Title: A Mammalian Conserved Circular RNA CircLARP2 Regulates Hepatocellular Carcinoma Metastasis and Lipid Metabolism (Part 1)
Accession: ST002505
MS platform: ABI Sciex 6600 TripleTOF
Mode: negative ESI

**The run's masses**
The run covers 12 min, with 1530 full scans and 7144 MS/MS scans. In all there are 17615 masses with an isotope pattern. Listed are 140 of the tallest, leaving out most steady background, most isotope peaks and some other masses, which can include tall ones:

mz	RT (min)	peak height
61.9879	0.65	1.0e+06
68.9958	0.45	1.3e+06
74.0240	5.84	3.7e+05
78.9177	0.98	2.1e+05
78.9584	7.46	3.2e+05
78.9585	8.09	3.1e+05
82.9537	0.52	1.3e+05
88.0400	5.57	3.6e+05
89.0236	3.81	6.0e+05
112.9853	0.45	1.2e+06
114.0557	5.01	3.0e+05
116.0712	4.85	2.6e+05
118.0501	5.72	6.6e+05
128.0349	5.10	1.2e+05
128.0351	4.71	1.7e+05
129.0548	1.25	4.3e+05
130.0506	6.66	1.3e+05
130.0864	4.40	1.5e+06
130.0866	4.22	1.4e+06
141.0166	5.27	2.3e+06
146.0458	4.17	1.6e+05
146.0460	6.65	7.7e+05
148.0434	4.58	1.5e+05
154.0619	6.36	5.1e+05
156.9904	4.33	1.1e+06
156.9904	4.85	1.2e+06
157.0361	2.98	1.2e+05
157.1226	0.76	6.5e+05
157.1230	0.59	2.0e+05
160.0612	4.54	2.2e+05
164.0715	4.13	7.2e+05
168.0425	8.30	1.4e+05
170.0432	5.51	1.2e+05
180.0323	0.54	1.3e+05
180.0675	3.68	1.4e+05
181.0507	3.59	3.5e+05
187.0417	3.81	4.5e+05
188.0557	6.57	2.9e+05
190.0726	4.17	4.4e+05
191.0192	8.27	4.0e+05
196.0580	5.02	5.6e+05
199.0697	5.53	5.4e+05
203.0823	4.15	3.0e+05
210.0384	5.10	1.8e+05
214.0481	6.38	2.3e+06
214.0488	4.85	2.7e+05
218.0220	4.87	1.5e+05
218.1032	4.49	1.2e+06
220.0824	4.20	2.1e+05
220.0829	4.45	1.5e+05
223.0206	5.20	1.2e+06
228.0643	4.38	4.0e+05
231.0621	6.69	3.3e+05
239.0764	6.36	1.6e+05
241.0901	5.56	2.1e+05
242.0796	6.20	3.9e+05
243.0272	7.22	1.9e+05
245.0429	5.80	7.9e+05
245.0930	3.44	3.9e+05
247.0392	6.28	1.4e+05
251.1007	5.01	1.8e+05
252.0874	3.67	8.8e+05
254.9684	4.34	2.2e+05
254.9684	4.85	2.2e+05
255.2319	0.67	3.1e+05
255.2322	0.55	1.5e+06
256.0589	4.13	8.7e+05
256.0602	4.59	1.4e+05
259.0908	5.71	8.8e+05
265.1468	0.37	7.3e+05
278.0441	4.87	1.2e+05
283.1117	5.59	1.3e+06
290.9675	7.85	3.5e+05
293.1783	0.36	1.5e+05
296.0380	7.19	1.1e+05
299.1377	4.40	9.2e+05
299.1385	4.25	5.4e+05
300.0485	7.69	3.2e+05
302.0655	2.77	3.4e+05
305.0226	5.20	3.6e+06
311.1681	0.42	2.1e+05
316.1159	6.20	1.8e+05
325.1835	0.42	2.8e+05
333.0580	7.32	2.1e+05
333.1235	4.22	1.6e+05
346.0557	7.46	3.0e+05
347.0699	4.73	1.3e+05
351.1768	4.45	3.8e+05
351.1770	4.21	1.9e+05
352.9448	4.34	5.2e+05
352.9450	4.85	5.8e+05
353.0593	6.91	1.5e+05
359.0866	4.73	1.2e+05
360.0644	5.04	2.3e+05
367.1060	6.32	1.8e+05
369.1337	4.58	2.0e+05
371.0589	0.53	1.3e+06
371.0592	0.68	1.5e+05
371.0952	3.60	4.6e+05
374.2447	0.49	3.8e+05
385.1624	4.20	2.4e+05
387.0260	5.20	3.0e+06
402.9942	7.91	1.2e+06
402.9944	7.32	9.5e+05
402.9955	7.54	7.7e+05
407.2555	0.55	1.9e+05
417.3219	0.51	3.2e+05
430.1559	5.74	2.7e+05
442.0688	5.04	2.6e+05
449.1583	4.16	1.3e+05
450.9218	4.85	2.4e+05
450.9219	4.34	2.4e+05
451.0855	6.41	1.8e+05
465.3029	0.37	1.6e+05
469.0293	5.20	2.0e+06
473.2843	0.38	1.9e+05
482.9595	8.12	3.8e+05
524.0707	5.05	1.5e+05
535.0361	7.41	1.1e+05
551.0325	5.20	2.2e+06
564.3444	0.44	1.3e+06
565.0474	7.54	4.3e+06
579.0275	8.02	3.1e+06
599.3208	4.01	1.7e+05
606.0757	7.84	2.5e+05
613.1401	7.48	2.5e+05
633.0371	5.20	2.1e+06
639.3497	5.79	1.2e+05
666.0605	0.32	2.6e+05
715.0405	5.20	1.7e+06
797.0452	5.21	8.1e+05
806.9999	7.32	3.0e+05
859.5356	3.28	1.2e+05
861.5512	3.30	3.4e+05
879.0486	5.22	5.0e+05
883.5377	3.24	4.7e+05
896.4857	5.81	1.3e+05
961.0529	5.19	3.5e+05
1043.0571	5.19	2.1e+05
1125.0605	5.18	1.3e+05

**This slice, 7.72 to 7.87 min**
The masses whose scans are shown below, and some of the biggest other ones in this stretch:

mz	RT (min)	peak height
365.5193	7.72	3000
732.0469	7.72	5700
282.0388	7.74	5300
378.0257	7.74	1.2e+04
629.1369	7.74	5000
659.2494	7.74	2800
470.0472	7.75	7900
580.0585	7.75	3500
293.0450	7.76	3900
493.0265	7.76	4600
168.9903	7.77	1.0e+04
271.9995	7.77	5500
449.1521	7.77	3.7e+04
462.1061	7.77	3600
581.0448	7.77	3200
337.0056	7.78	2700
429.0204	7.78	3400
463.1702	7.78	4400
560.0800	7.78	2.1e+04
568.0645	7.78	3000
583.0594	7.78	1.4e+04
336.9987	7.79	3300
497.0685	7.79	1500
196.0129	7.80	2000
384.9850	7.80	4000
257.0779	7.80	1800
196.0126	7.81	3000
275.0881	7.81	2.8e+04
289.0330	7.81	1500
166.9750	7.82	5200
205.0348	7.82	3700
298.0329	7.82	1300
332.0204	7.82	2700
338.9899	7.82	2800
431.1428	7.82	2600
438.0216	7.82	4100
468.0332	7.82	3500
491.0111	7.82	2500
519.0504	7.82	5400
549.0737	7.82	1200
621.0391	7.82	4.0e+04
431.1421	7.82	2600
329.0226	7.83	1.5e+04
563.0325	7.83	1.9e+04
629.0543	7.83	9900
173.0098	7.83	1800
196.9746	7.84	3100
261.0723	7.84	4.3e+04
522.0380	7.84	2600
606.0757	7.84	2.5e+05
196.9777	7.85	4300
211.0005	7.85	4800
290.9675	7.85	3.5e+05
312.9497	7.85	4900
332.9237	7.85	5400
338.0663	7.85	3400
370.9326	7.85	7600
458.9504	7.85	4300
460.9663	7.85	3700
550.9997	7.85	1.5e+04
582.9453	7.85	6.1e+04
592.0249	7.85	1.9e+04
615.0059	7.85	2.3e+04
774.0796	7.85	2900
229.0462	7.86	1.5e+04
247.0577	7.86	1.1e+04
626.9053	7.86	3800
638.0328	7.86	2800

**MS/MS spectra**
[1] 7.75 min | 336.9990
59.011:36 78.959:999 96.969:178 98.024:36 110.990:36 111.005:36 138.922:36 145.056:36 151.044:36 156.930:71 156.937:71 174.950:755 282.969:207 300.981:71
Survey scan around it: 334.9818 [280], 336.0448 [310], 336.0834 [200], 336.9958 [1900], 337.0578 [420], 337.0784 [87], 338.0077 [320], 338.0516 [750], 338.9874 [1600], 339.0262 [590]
Reads as inorganic or metal-containing ion.

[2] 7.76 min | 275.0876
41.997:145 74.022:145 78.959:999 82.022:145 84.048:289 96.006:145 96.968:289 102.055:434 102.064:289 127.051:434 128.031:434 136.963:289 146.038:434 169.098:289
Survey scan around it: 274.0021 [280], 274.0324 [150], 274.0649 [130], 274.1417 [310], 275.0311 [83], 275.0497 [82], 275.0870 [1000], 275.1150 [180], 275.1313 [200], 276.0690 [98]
Best ion formula, uncertain: C10H15N2O7-. Some main peaks are unassigned, so the spectrum may be mixed.

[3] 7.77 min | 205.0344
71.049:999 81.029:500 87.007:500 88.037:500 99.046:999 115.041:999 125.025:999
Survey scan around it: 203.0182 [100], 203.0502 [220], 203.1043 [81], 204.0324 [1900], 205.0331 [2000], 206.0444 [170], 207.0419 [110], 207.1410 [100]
Likely formula C7H10O7 ([M-H]-, ion C7H9O7-).
Peaks: 125.025 C6H5O3-; 115.041 C5H7O3-; 99.046 C5H7O2-; 71.049 C4H7O-

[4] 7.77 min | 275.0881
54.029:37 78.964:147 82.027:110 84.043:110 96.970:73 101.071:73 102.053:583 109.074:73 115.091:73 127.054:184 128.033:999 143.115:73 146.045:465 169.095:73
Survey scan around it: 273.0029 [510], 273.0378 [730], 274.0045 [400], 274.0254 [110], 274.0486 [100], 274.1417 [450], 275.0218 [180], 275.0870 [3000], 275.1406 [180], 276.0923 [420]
Composition C10H15N2O7-; not identified further.

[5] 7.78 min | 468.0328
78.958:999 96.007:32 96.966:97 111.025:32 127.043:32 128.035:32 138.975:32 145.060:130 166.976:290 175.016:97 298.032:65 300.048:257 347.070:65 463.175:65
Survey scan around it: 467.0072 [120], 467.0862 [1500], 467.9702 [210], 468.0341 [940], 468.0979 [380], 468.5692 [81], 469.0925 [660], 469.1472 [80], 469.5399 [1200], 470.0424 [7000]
Reads as inorganic or metal-containing ion. A better scan would help confirm this.

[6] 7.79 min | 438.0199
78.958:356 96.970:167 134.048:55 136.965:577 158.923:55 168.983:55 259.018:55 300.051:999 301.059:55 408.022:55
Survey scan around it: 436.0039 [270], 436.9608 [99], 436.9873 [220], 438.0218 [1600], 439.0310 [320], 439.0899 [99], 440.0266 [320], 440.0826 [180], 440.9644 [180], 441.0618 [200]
Reads as inorganic or metal-containing ion.

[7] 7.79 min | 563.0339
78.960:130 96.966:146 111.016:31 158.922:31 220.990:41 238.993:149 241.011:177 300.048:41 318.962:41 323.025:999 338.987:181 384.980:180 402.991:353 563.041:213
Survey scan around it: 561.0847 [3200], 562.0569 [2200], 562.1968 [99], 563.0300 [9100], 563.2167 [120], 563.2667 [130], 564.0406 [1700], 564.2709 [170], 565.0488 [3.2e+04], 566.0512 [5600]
Tentatively O=C1C(O)C(CO)OC(OP(=O)(O)OP(=O)(O)OCC2OC(n3ccc(=O)[nH]c3=O)C(O)C2O)C1O (C15H22N2O17P2, [M-H]-). Likely class: Pyrimidine nucleotides.
Peaks: 300.048 C8H15NO9P-
Chance of each structure for C15H22N2O17P2 [M-H]-: O=C1C(O)C(CO)OC(OP(=O)(O)OP(=O)(O)OCC2OC(n3ccc(=O)[nH]c3=O)C(O)C2O)C1O (70%); none of these (30%)

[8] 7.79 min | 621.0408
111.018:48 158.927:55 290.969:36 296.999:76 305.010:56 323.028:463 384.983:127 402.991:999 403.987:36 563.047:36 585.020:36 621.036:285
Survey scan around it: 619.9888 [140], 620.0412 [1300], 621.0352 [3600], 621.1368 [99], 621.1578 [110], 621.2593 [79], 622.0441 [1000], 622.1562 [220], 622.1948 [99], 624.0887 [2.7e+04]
Likely formula C17H24N2O19P2 ([M-H]-, ion C17H23N2O19P2-). Likely class: Pyrimidine nucleotides.
Chance of each structure for C17H24N2O19P2 [M-H]-: CC(=O)OC1C(O)C(OP(=O)(O)OP(=O)(O)OCC2OC(n3ccc(=O)[nH]c3=O)C(O)C2O)OC(C(=O)O)C1O (in silico) (11%); CC(=O)OC1C(C(=O)O)OC(OP(=O)(O)OP(=O)(O)OCC2OC(n3ccc(=O)[nH]c3=O)C(O)C2O)C(O)C1O (in silico) (5%); CC(=O)OC1C(OP(=O)(O)OP(=O)(O)OCC2OC(n3ccc(=O)[nH]c3=O)C(O)C2O)OC(C(=O)O)C(O)C1O (in silico) (3%); none of these (81%)

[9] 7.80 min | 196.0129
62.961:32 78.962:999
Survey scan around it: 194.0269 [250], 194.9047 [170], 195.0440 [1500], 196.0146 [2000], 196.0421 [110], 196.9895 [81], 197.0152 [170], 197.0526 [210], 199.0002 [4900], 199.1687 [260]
Best ion formula, uncertain: C3H7N3O5P-. A better scan would help confirm this. Some main peaks are unassigned, so the spectrum may be mixed.

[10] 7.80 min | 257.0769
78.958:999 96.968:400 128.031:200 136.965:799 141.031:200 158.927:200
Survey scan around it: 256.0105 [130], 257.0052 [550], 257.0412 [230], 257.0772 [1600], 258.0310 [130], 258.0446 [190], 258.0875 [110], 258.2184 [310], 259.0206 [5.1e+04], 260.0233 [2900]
Best ion formula, uncertain: C10H13N2O6-. This ion alone may not settle the call. Some main peaks are unassigned, so the spectrum may be mixed.

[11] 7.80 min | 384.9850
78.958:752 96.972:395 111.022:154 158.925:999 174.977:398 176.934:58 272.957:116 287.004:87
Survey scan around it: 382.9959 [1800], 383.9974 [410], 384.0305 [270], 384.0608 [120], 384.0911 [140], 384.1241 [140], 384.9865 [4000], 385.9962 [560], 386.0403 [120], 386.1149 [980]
Likely formula C9H12N2O11P2 ([M-H]-, ion C9H11N2O11P2-).

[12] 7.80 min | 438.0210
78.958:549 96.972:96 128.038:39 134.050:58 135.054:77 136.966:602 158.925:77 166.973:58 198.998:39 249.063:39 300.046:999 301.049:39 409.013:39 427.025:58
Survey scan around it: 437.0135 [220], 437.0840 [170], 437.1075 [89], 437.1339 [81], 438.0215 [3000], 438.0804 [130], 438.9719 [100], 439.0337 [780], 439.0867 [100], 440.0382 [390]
Reads as inorganic or metal-containing ion.

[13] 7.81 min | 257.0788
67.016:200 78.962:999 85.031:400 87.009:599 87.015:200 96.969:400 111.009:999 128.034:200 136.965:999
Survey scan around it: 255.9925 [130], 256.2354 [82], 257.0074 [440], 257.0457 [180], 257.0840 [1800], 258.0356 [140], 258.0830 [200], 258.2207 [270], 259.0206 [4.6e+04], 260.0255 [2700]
Composition C10H13N2O6-; not identified further. This ion alone may not settle the call. Some main peaks are unassigned, so the spectrum may be mixed.

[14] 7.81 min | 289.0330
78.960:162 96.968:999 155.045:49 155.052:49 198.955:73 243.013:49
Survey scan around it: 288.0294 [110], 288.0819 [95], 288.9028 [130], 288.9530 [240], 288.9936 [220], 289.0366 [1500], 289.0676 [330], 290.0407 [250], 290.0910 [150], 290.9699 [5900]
Composition C7H14O10P-; not identified further. A better scan would help confirm this. Some main peaks are unassigned, so the spectrum may be mixed.

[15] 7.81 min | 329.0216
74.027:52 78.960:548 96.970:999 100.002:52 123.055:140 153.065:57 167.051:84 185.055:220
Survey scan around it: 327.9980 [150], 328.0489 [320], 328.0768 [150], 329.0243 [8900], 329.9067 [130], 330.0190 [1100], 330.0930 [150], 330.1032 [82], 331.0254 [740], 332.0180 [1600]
Likely formula C8H15N2O8PS ([M-H]-, ion C8H14N2O8PS-). Likely class: Carboxylic acids and derivatives.
Peaks: 96.970 H2O4P-
Chance of each structure for C8H15N2O8PS [M-H]-: O=C(O)CNC(=O)C(CS)NC(=O)CCOP(=O)(O)O (in silico) (16%); none of these (84%)

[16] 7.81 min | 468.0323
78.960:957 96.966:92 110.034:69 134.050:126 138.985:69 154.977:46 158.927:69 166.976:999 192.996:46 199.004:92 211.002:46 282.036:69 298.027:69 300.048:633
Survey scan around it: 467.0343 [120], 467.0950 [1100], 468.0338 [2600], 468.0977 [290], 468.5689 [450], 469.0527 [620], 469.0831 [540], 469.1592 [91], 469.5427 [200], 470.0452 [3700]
Reads as inorganic or metal-containing ion.

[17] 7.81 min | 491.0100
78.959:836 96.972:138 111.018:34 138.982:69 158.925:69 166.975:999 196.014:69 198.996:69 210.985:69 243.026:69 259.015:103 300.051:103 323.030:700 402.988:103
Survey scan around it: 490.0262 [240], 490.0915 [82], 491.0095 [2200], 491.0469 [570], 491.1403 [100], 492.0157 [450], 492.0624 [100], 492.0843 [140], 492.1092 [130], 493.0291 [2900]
Level 4: C12H18N2O15P2 | [M-H]-.
Peaks: 300.051 C8H15NO9P-; 259.015 C6H13O7P2-; 166.975 C3H4O6P-; 78.959 O3P-

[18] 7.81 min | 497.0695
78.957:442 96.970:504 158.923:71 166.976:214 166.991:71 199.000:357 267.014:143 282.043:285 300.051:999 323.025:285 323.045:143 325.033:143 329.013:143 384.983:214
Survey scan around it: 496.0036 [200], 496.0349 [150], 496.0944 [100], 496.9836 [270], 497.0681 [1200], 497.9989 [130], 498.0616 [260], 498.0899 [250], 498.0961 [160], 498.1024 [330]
Unknown.

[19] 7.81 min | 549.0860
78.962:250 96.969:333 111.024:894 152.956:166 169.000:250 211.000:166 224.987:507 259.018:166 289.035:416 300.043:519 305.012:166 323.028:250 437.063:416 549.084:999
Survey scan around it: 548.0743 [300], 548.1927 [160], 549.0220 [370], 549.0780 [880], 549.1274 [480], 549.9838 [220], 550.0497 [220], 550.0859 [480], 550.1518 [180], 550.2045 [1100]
Best ion formula, uncertain: C18H22N4O14P-.
Peaks: 549.084 precursor; 96.969 H2O4P-

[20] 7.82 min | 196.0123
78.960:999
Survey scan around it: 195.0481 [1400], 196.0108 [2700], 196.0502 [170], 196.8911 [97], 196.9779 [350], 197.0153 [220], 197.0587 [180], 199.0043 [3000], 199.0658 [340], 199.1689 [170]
Best ion formula, uncertain: C3H7N3O5P-. A better scan would help confirm this.

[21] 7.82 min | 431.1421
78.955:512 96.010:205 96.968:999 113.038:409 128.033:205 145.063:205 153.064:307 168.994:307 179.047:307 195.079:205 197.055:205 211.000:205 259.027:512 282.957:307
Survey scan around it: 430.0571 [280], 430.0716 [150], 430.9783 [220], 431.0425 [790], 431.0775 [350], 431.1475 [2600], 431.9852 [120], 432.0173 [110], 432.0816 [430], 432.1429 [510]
Composition C16H23N4O10-; not identified further. This ion alone may not settle the call.

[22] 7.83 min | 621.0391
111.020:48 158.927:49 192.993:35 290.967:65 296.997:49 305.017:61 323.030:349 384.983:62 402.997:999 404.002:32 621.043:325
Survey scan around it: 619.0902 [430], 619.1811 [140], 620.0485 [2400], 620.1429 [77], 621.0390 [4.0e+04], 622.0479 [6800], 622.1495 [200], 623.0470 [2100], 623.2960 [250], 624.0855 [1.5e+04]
Likely formula C17H24N2O19P2 ([M-H]-, ion C17H23N2O19P2-).
Peaks: 621.043 precursor; 111.020 C4H3N2O2-
Chance of each structure for C17H24N2O19P2 [M-H]-: CC(=O)OC1C(O)C(OP(=O)(O)OP(=O)(O)OCC2OC(n3ccc(=O)[nH]c3=O)C(O)C2O)OC(C(=O)O)C1O (in silico) (11%); CC(=O)OC1C(C(=O)O)OC(OP(=O)(O)OP(=O)(O)OCC2OC(n3ccc(=O)[nH]c3=O)C(O)C2O)C(O)C1O (in silico) (5%); CC(=O)OC1C(OP(=O)(O)OP(=O)(O)OCC2OC(n3ccc(=O)[nH]c3=O)C(O)C2O)OC(C(=O)O)C(O)C1O (in silico) (3%); none of these (81%)

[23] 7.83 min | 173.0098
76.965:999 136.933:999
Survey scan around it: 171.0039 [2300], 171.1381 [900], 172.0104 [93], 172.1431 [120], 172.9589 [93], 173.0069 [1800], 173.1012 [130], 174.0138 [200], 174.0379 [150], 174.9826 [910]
Composition C6H5O6-; not identified further. This ion alone may not settle the call. Some main peaks are unassigned, so the spectrum may be mixed.

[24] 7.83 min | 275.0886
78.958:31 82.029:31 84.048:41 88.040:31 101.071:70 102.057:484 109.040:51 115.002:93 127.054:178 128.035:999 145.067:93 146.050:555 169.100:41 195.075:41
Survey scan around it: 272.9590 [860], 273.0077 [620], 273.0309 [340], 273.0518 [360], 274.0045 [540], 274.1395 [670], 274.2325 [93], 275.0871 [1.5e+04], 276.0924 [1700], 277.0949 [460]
Composition C10H15N2O7-; not identified further. Likely class: Carboxylic acids and derivatives.
Peaks: 128.035 C5H6NO3-; 109.040 C5H5N2O-; 102.057 C4H8NO2-; 101.071 C4H9N2O-

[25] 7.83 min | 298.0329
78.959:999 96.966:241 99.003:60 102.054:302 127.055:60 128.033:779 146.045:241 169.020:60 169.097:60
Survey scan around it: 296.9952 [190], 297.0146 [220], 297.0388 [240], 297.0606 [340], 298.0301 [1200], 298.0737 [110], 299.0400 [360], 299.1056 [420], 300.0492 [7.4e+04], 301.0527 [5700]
Best ion formula, uncertain: C8H13NO9P-.

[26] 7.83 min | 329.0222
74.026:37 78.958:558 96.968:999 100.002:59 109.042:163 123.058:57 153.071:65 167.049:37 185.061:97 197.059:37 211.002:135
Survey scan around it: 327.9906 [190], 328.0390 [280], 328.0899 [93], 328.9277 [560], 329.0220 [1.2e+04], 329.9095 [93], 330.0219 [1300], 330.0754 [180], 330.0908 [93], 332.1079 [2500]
Likely formula C8H15N2O8PS ([M-H]-, ion C8H14N2O8PS-). Some main peaks are unassigned, so the spectrum may be mixed.

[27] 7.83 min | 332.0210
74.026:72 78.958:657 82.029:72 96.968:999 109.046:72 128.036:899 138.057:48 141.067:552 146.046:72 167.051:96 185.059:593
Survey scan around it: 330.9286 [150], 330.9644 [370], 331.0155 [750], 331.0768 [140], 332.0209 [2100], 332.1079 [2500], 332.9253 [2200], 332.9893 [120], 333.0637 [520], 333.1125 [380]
Best ion formula, uncertain: C8H15NO9PS-. This ion alone may not settle the call. The spectrum may be mixed.
Peaks: 185.059 C5H14O5P-; 146.046 C5H8NO4-; 138.057 C7H8NO2-; 128.036 C5H6NO3-; 82.029 C4H4NO-; 78.958 O3P-; 74.026 C2H4NO2-

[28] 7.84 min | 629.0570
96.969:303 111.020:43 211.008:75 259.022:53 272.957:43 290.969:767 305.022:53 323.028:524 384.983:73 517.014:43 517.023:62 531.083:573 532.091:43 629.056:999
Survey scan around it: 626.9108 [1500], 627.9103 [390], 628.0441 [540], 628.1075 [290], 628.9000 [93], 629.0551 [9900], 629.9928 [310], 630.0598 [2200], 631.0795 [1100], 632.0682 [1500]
Best ion formula, uncertain: C18H23N4O17P2-.
Peaks: 629.056 precursor; 111.020 C4H3N2O2-; 96.969 H2O4P-

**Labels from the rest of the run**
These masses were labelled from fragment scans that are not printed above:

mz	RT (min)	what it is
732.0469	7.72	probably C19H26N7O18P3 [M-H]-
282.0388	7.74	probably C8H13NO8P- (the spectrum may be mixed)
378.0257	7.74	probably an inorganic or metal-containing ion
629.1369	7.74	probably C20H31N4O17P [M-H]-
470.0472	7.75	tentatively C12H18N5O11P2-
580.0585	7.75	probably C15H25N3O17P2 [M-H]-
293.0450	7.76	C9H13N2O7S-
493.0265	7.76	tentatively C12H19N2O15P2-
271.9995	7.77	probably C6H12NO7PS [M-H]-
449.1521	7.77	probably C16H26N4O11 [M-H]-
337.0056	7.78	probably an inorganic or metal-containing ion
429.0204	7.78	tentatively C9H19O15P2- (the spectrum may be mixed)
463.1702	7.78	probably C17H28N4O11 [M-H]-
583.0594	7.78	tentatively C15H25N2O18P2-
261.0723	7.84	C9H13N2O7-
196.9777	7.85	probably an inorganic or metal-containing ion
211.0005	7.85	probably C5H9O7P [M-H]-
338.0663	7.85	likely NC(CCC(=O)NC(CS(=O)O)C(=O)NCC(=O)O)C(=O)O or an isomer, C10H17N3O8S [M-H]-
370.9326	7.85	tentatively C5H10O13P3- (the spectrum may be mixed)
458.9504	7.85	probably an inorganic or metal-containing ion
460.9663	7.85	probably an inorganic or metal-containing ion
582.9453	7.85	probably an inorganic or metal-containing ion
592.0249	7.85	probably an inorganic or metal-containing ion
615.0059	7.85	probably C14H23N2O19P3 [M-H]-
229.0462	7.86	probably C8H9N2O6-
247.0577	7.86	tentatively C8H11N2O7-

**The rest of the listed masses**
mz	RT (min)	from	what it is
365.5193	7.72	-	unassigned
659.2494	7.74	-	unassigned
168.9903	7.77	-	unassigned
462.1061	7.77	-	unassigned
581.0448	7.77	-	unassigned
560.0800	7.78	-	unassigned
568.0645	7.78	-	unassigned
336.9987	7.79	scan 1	probably an inorganic or metal-containing ion
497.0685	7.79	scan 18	unassigned
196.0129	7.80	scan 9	tentatively C3H7N3O5P- (the spectrum may be mixed)
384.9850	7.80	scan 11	probably C9H12N2O11P2 [M-H]-
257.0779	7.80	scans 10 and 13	tentatively C10H13N2O6- (the spectrum may be mixed)
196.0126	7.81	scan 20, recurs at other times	tentatively C3H7N3O5P- (perhaps background, or a peak's tail)
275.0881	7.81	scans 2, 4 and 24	tentatively C10H15N2O7- (the spectrum may be mixed)
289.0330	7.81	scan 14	probably C7H14O10P- (the spectrum may be mixed)
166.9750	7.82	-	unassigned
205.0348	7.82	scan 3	probably C7H10O7 [M-H]-
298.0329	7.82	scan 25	tentatively C8H13NO9P-
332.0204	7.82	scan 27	tentatively C8H15NO9PS- (the spectrum may be mixed)
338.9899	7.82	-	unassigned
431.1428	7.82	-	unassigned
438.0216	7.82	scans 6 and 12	probably an inorganic or metal-containing ion
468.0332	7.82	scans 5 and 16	probably an inorganic or metal-containing ion
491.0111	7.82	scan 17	probably C12H18N2O15P2 [M-H]-
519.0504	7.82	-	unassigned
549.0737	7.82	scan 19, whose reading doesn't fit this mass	unassigned
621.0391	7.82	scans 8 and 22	probably C17H24N2O19P2 [M-H]-
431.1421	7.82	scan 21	probably C16H23N4O10-
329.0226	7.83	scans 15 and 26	probably C8H15N2O8PS [M-H]-
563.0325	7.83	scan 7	tentatively O=C1C(O)C(CO)OC(OP(=O)(O)OP(=O)(O)OCC2OC(n3ccc(=O)[nH]c3=O)C(O)C2O)C1O, C15H22N2O17P2 [M-H]-
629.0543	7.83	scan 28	tentatively C18H23N4O17P2-
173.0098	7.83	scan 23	probably C6H5O6- (the spectrum may be mixed)
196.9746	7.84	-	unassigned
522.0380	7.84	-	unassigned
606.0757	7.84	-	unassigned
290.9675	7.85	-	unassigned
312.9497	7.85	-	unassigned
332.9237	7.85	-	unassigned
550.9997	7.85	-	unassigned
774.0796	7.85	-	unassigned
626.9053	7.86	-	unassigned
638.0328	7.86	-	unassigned